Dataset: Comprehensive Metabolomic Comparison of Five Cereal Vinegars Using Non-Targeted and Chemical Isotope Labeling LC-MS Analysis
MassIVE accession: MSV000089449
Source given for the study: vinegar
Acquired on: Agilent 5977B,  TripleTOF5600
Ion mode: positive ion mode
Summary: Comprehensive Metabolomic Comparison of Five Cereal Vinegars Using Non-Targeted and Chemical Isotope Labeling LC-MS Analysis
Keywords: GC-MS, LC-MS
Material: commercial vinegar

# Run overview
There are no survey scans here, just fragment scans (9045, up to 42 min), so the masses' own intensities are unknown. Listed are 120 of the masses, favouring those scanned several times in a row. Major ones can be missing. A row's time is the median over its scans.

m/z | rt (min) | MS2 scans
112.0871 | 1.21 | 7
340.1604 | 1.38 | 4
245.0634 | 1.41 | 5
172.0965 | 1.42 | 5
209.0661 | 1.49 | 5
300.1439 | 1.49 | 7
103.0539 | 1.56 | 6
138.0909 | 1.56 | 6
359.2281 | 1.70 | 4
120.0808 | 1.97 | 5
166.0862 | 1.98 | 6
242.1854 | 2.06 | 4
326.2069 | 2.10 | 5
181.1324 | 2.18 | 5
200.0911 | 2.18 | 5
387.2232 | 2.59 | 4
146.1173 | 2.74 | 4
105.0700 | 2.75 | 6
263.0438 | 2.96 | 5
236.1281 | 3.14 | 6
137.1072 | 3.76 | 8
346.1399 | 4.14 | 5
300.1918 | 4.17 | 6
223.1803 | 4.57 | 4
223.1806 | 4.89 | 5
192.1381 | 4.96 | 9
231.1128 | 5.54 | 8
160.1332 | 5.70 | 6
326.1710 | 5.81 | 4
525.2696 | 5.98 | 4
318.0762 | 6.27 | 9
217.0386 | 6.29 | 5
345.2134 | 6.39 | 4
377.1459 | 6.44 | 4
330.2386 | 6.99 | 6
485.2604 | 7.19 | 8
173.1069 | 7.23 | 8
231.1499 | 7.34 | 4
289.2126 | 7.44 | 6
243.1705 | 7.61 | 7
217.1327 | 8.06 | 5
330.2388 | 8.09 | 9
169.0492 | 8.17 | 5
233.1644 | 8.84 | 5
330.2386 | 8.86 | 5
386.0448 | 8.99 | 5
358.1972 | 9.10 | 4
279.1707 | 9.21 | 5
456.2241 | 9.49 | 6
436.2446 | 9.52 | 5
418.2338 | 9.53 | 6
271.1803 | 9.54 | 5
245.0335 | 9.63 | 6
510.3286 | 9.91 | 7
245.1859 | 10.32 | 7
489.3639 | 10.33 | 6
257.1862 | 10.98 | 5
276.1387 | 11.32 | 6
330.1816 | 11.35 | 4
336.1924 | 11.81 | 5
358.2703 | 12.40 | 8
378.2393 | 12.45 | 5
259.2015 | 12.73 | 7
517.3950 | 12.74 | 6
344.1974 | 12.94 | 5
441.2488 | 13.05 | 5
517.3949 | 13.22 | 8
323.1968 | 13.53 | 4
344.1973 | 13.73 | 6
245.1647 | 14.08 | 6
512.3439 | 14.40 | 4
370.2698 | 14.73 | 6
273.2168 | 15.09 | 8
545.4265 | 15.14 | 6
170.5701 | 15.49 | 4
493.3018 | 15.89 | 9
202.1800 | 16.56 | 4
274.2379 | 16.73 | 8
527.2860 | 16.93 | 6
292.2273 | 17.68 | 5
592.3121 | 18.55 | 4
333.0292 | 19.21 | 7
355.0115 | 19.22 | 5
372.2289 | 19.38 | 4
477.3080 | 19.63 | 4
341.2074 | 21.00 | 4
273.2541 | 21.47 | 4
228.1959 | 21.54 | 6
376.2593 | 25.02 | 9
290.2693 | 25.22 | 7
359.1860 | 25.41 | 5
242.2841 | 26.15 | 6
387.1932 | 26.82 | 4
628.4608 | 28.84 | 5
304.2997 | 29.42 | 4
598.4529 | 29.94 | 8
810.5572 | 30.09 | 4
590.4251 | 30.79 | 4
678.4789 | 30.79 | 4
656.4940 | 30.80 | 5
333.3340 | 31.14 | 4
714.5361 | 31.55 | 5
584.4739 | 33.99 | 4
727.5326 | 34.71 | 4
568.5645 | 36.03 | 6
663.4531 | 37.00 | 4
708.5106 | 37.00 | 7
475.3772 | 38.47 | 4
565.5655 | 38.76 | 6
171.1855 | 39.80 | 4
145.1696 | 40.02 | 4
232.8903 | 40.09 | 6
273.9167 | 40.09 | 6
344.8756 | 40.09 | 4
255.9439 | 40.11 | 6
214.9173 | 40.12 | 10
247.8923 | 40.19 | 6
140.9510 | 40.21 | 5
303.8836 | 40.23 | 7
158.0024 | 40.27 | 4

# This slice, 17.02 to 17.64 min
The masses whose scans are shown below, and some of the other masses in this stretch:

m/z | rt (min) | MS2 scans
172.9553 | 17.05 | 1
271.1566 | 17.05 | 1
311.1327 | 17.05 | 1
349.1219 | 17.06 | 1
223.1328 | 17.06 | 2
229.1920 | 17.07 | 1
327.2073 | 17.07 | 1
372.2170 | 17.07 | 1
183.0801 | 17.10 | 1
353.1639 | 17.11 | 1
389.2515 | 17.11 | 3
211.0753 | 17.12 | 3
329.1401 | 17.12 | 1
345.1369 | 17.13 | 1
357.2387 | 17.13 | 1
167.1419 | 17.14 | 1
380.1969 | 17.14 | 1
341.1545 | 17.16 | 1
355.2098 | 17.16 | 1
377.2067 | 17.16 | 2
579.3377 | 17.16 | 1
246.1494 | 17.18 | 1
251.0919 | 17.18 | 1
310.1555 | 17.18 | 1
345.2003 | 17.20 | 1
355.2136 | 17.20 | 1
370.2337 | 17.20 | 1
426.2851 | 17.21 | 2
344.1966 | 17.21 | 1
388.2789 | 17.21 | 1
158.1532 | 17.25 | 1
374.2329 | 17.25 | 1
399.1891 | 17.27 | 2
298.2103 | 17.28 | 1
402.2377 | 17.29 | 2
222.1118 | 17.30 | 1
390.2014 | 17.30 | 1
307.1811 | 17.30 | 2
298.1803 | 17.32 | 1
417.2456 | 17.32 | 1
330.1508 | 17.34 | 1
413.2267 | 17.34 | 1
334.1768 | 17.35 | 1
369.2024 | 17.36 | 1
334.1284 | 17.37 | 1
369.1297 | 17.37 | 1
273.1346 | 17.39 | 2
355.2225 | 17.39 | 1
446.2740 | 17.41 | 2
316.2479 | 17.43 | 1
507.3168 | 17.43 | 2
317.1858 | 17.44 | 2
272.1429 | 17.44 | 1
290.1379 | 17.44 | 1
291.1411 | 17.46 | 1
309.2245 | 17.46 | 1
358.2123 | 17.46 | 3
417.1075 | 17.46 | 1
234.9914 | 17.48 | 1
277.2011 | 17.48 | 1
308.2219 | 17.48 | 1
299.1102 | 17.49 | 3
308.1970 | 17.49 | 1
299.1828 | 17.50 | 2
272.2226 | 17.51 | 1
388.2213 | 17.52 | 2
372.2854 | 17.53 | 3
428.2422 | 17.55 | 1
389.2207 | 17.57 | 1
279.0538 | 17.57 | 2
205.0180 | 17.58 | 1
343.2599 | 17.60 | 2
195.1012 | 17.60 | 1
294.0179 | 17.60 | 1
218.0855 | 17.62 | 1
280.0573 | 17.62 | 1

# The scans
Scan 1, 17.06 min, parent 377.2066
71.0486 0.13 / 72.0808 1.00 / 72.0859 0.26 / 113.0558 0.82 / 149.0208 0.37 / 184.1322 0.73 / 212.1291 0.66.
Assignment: Small ions: 72.0808 C4H10N+.

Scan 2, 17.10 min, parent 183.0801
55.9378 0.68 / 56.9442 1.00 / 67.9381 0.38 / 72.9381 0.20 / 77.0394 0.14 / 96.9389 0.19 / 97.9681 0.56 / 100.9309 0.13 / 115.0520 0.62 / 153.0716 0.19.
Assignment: Tentative composition C13H11O+. May be an in-source fragment. Some main peaks are unassigned, so the spectrum may be mixed.

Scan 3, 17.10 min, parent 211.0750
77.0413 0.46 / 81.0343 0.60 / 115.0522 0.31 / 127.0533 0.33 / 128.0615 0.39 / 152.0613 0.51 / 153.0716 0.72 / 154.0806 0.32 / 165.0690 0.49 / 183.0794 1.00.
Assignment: Ion formula C14H11O2+; adduct and structure open. This ion alone may not settle the call.

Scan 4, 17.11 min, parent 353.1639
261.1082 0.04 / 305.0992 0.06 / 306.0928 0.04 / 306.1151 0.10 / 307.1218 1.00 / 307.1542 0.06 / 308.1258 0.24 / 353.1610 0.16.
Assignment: Neutral losses: C2H6O to 307.1218. Formula candidates: C24H21N2O+, score 0.22.

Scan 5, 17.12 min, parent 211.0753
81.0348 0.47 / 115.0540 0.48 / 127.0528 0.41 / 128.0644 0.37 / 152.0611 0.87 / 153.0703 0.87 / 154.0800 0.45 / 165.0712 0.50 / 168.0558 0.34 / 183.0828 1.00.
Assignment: Ion formula C14H11O2+; adduct and structure open. This ion alone may not settle the call.

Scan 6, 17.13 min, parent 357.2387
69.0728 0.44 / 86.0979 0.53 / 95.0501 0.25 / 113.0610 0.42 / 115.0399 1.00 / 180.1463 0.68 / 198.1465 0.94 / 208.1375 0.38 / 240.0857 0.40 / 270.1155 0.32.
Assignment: Tentative composition C18H33N2O5+.

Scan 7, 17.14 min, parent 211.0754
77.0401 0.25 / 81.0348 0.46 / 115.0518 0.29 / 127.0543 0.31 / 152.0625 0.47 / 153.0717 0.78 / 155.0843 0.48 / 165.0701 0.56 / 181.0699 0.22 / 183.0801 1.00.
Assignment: Ion formula C14H11O2+; adduct and structure open. This scan alone may not settle the call. Estimated probability 0.98.
Assigned peaks: 183.0801 = C13H11O+ (loss of CO); 165.0701 = C13H9+ (loss of CH2O2); 152.0625 = C12H8+•; 127.0543 = C10H7+ (loss of C4H4O2); 81.0348 = C5H5O+

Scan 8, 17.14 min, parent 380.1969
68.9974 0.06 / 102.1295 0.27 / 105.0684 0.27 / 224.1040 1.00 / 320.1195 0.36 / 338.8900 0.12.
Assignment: Formula candidates: C20H31NO4P+, score 0.16.

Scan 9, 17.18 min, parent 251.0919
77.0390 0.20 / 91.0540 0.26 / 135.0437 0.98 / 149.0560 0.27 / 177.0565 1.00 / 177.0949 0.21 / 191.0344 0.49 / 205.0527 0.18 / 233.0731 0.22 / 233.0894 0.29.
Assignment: Ion C13H15O5+, likely [M+H]+ of C13H14O5; structure open. Some main peaks are unassigned, so the spectrum may be mixed.

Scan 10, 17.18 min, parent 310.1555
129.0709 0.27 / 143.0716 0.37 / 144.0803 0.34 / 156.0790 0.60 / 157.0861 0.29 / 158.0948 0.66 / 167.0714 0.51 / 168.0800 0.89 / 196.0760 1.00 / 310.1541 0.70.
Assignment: Small ions: 129.0709 C10H9+.

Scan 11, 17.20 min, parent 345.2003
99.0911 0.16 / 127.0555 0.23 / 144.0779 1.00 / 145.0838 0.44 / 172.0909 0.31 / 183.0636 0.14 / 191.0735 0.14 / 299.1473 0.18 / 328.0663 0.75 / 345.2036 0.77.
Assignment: Ion C19H26N3O3+, likely [M+H]+ of C19H25N3O3; structure open. The selected precursor is its M+1 isotope peak. Estimated probability 0.80.

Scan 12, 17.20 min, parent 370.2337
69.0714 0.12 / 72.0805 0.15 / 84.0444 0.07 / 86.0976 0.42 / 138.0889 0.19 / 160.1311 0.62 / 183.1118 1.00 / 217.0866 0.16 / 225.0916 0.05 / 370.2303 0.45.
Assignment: Small ions: 86.0976 C5H12N+, 84.0444 C4H6NO+, 72.0805 C4H10N+. Possible markers: 86.0976 (leucine or isoleucine immonium).

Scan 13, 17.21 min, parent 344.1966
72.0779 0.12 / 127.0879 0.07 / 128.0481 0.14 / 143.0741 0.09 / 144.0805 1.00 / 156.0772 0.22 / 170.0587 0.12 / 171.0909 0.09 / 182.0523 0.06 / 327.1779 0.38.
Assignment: Ion C19H26N3O3+, likely [M+H]+ of C19H25N3O3; structure open. Estimated probability 0.88.
Assigned peaks: 171.0909 = C11H11N2+; 156.0772 = C6H10N3O2+; 144.0805 = C10H10N+; 127.0879 = C6H11N2O+

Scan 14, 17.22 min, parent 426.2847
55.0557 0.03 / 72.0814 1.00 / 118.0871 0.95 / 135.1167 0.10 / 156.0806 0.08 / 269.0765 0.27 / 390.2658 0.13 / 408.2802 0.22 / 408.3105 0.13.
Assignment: Tentative composition C23H40NO6+. Estimated probability 0.71.
Assigned peaks: 390.2658 = C23H36NO4+ (loss of 2 H2O); 156.0806 = C11H10N+; 135.1167 = C10H15+; 118.0871 = C5H12NO2+; 72.0814 = C4H10N+

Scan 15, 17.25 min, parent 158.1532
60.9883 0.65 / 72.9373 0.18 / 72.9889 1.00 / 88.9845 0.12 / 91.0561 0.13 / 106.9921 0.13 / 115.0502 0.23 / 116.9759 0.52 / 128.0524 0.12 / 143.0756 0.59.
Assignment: No annotation.

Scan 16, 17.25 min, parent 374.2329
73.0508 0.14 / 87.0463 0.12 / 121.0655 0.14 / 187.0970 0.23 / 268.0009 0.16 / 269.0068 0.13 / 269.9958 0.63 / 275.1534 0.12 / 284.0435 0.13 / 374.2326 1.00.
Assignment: Small ions: 121.0655 C8H9O+.

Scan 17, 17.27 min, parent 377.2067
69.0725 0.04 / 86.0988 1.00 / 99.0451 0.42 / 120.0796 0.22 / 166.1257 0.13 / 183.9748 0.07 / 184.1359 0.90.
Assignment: Ion C20H29N2O5+, likely [M+H]+ of C20H28N2O5; structure open. Some main peaks are unassigned, so the spectrum may be mixed.

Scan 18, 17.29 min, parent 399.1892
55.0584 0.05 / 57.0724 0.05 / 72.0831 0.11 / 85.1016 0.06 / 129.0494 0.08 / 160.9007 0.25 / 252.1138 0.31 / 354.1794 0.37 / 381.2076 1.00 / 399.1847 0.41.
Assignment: Ion formula C20H28N2NaO5+; adduct and structure open. This ion alone may not settle the call.

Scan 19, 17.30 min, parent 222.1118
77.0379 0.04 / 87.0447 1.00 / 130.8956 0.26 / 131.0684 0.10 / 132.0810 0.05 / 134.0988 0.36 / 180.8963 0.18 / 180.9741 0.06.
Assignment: Tentative composition C12H16NO3+. Estimated probability 0.73.
Assigned peaks: 132.0810 = C9H10N+ (loss of C3H6O3); 87.0447 = C4H7O2+

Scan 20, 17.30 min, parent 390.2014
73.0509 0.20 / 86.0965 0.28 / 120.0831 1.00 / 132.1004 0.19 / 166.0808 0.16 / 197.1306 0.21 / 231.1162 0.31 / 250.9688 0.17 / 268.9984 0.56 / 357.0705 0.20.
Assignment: Ion C20H28N3O5+, likely [M+H]+ of C20H27N3O5; structure open. Some main peaks are unassigned, so the spectrum may be mixed.

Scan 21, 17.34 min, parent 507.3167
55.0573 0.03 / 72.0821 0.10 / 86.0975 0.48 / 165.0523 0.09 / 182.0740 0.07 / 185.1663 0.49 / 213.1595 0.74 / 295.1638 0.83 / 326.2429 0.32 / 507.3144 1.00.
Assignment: Ion C26H43N4O6+, likely [M+H]+ of C26H42N4O6; structure open. Estimated probability 0.96. Class: Polypeptides.
Assigned peaks: 507.3144 = C26H43N4O6+ precursor; 326.2429 = C17H32N3O3+; 213.1595 = C11H21N2O2+; 185.1663 = C10H21N2O+; 86.0975 = C5H12N+

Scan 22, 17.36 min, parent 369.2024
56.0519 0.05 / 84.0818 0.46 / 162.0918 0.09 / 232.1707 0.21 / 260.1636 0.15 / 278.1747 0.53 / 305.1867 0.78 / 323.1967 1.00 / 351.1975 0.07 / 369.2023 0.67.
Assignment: Neutral losses: CH2O2 to 323.1967, CH2O2 + H2O to 305.1867. Formula candidates: C18H29N2O6+, score 0.78. Top candidate: [M+H]+ of C18H28N2O6. Assuming C18H29N2O6+: fragment formulas: 323.1967 C17H27N2O4+, 305.1867 C17H25N2O3+, 278.1747 C16H24NO3+, 260.1636 C16H22NO2+, 232.1707 C15H22NO+, 162.0918 C10H12NO+, 84.0818 C5H10N+.

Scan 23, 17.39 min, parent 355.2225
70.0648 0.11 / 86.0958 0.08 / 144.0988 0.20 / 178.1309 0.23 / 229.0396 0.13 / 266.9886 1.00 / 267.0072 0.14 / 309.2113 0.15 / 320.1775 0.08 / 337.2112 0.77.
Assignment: Neutral losses: H2O to 337.2112. Small ions: 86.0958 C5H12N+, 70.0648 C4H8N+.

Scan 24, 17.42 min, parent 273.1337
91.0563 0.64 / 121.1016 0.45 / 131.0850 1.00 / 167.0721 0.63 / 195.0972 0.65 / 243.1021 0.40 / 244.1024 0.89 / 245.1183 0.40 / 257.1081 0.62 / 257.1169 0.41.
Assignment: Small ions: 121.1016 C9H13+.

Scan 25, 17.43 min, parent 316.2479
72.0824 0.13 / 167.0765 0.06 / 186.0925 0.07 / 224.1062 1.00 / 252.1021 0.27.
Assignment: Tentative composition C17H34NO4+. Some main peaks are unassigned, so the spectrum may be mixed.

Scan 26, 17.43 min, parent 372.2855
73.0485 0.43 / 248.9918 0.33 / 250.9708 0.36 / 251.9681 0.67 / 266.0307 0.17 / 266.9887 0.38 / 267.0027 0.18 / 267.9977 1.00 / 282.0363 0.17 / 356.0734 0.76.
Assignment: Tentative composition C19H38N3O4+. Some main peaks are unassigned, so the spectrum may be mixed.

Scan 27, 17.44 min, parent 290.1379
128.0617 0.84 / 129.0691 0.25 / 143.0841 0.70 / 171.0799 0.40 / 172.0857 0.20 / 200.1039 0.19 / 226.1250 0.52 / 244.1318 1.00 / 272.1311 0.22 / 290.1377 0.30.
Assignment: Neutral losses: CH2O2 to 244.1318.

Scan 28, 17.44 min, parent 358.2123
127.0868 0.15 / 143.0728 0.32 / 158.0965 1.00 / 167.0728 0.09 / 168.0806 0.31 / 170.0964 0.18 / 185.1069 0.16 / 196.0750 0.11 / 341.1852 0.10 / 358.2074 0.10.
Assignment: Ion C20H28N3O3+, likely [M+H]+ of C20H27N3O3; structure open. Estimated probability 0.98.
Chance of each structure for C20H27N3O3 [M+H]+: 13% CCOC(=O)C(NC(=O)C1Cc2c([nH]c3ccccc23)C(C)N1)C(C)C (in silico); 87% not listed
Assigned peaks: 341.1852 = C20H25N2O3+ (loss of NH3); 196.0750 = C13H10NO+; 185.1069 = C12H13N2+; 170.0964 = C12H12N+; 168.0806 = C12H10N+; 158.0965 = C11H12N+; 143.0728 = C10H9N+•; 127.0868 = C6H11N2O+

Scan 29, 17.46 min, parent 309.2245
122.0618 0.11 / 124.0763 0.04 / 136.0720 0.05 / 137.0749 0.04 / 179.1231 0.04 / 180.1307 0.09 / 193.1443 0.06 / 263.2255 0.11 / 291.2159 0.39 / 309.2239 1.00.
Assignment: Neutral losses: H2O to 291.2159. Formula candidates: C15H33O6+, score 0.21.

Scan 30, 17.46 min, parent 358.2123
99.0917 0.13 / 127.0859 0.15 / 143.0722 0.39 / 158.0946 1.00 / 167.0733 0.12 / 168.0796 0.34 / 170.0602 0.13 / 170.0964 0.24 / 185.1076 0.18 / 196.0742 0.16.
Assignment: Ion C20H28N3O3+, likely [M+H]+ of C20H27N3O3; structure open. Estimated probability 0.97.
Chance of each structure for C20H27N3O3 [M+H]+: 13% CCOC(=O)C(NC(=O)C1Cc2c([nH]c3ccccc23)C(C)N1)C(C)C (in silico); 87% not listed
Assigned peaks: 185.1076 = C12H13N2+; 170.0964 = C12H12N+; 170.0602 = C11H8NO+; 167.0733 = C12H9N+•; 143.0722 = C10H9N+•; 127.0859 = C6H11N2O+; 99.0917 = C5H11N2+

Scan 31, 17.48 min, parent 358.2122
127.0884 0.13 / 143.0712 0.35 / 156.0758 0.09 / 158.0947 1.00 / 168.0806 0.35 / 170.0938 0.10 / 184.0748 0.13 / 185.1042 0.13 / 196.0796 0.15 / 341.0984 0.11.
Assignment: Ion C20H28N3O3+, likely [M+H]+ of C20H27N3O3; structure open. Estimated probability 0.95.
Chance of each structure for C20H27N3O3 [M+H]+: 13% CCOC(=O)C(NC(=O)C1Cc2c([nH]c3ccccc23)C(C)N1)C(C)C (in silico); 87% not listed
Assigned peaks: 184.0748 = C12H10NO+; 168.0806 = C12H10N+; 143.0712 = C7H11O3+

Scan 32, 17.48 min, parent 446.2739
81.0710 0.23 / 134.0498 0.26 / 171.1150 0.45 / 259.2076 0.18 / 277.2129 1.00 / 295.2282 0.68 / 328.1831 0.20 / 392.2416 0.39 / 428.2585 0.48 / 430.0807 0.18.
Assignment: Neutral losses: 3 H2O to 392.2416. Small ions: 81.0710 C6H9+.

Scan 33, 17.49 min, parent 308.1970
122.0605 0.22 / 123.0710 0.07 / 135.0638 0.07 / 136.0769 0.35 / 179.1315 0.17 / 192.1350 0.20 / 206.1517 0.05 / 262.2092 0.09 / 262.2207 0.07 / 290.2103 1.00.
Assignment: Tentative composition C16H26N3O3+.

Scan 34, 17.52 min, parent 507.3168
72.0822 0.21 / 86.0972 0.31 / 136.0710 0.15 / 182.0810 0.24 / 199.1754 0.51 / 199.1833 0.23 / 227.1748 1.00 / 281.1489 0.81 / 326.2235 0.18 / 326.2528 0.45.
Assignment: Tentative composition C26H43N4O6+. Estimated probability 0.86. Class: Polypeptides.
Chance of each structure for C26H42N4O6 [M+H]+: 15% Ile-Leu-Val-Tyr, CCC(C)C(N)C(=O)NC(CC(C)C)C(=O)NC(C(=O)NC(Cc1ccc(O)cc1)C(=O)O)C(C)C; 4% CC(C)CC(N)C(=O)NC(CC(C)C)C(=O)NC(C(=O)NC(Cc1ccc(O)cc1)C(=O)O)C(C)C (in silico); 3% CCC(C)C(N)C(=O)NC(C(=O)NC(C(=O)NC(Cc1ccc(O)cc1)C(=O)O)C(C)C)C(C)CC (in silico); 78% not listed
Assigned peaks: 326.2235 = C20H28N3O+; 281.1489 = C14H21N2O4+; 227.1748 = C12H23N2O2+; 182.0810 = C9H12NO3+; 136.0710 = C3H10N3O3+; 86.0972 = C5H12N+

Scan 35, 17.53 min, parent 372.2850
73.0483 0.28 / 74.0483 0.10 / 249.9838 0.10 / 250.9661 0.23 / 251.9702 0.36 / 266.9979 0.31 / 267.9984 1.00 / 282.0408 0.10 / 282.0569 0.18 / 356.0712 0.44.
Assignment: Tentative composition C19H38N3O4+. Some main peaks are unassigned, so the spectrum may be mixed.

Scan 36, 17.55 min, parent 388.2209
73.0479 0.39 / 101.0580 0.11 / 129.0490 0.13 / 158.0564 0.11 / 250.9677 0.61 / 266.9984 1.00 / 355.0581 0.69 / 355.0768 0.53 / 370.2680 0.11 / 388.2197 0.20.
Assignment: Reads as siloxane background ion. This scan alone may not settle the call. Estimated probability 0.93.

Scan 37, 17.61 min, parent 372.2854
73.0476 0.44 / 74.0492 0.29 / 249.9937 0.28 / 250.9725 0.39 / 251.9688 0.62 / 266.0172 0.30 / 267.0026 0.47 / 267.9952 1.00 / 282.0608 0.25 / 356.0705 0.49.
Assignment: Tentative composition C19H38N3O4+. Some main peaks are unassigned, so the spectrum may be mixed.

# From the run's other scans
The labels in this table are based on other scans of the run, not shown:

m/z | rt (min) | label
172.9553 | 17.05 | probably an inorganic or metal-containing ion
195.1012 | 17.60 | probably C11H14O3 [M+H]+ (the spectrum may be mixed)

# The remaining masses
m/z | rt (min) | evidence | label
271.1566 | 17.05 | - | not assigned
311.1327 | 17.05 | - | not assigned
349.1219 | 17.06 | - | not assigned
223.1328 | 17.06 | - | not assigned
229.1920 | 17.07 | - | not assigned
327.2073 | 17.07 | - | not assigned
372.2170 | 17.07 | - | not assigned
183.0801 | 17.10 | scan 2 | tentatively C13H11O+ (the spectrum may be mixed)
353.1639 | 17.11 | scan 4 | not assigned
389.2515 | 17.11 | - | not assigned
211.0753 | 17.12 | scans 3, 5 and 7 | probably C14H11O2+
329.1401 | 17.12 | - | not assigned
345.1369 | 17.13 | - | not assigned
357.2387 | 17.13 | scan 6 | tentatively C18H33N2O5+
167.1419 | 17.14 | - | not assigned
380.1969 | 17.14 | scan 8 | not assigned
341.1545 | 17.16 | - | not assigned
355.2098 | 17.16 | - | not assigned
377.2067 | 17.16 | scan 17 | probably C20H28N2O5 [M+H]+ (the spectrum may be mixed)
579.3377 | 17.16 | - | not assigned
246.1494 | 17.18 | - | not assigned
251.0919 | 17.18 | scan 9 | probably C13H14O5 [M+H]+ (the spectrum may be mixed)
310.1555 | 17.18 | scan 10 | not assigned
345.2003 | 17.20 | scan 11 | perhaps an isotope peak of C19H26N3O3+
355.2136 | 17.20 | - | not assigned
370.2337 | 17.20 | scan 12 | not assigned
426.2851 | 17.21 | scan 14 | tentatively C23H40NO6+
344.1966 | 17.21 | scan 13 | probably C19H25N3O3 [M+H]+
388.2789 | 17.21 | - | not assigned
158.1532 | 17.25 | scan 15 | not assigned
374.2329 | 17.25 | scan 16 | not assigned
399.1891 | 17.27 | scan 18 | probably C20H28N2NaO5+
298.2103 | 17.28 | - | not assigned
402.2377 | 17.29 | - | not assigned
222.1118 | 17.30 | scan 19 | tentatively C12H16NO3+
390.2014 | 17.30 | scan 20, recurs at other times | probably C20H27N3O5 [M+H]+ (the spectrum may be mixed) (perhaps background, or a peak's tail)
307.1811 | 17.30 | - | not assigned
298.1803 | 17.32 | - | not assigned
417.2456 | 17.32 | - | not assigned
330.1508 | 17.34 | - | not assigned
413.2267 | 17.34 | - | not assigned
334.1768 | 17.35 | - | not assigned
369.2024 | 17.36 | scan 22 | not assigned
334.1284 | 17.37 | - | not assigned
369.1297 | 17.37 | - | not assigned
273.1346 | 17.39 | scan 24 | not assigned
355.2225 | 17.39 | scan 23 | not assigned
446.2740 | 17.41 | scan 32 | not assigned
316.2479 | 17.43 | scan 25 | tentatively C17H34NO4+ (the spectrum may be mixed)
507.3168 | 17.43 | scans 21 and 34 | probably C26H42N4O6 [M+H]+
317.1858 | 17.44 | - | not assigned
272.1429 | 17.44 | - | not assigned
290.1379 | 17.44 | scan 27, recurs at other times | not assigned (perhaps background, or a peak's tail)
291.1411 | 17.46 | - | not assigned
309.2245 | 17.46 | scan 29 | not assigned
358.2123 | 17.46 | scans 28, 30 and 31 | probably C20H27N3O3 [M+H]+
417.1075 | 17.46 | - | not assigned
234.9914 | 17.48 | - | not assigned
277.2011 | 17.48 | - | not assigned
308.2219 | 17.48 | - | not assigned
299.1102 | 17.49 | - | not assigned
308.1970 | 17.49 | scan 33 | tentatively C16H26N3O3+
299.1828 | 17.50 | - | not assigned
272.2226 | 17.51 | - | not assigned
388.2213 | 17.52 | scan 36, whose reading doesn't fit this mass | not assigned
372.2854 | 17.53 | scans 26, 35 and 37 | tentatively C19H38N3O4+ (the spectrum may be mixed)
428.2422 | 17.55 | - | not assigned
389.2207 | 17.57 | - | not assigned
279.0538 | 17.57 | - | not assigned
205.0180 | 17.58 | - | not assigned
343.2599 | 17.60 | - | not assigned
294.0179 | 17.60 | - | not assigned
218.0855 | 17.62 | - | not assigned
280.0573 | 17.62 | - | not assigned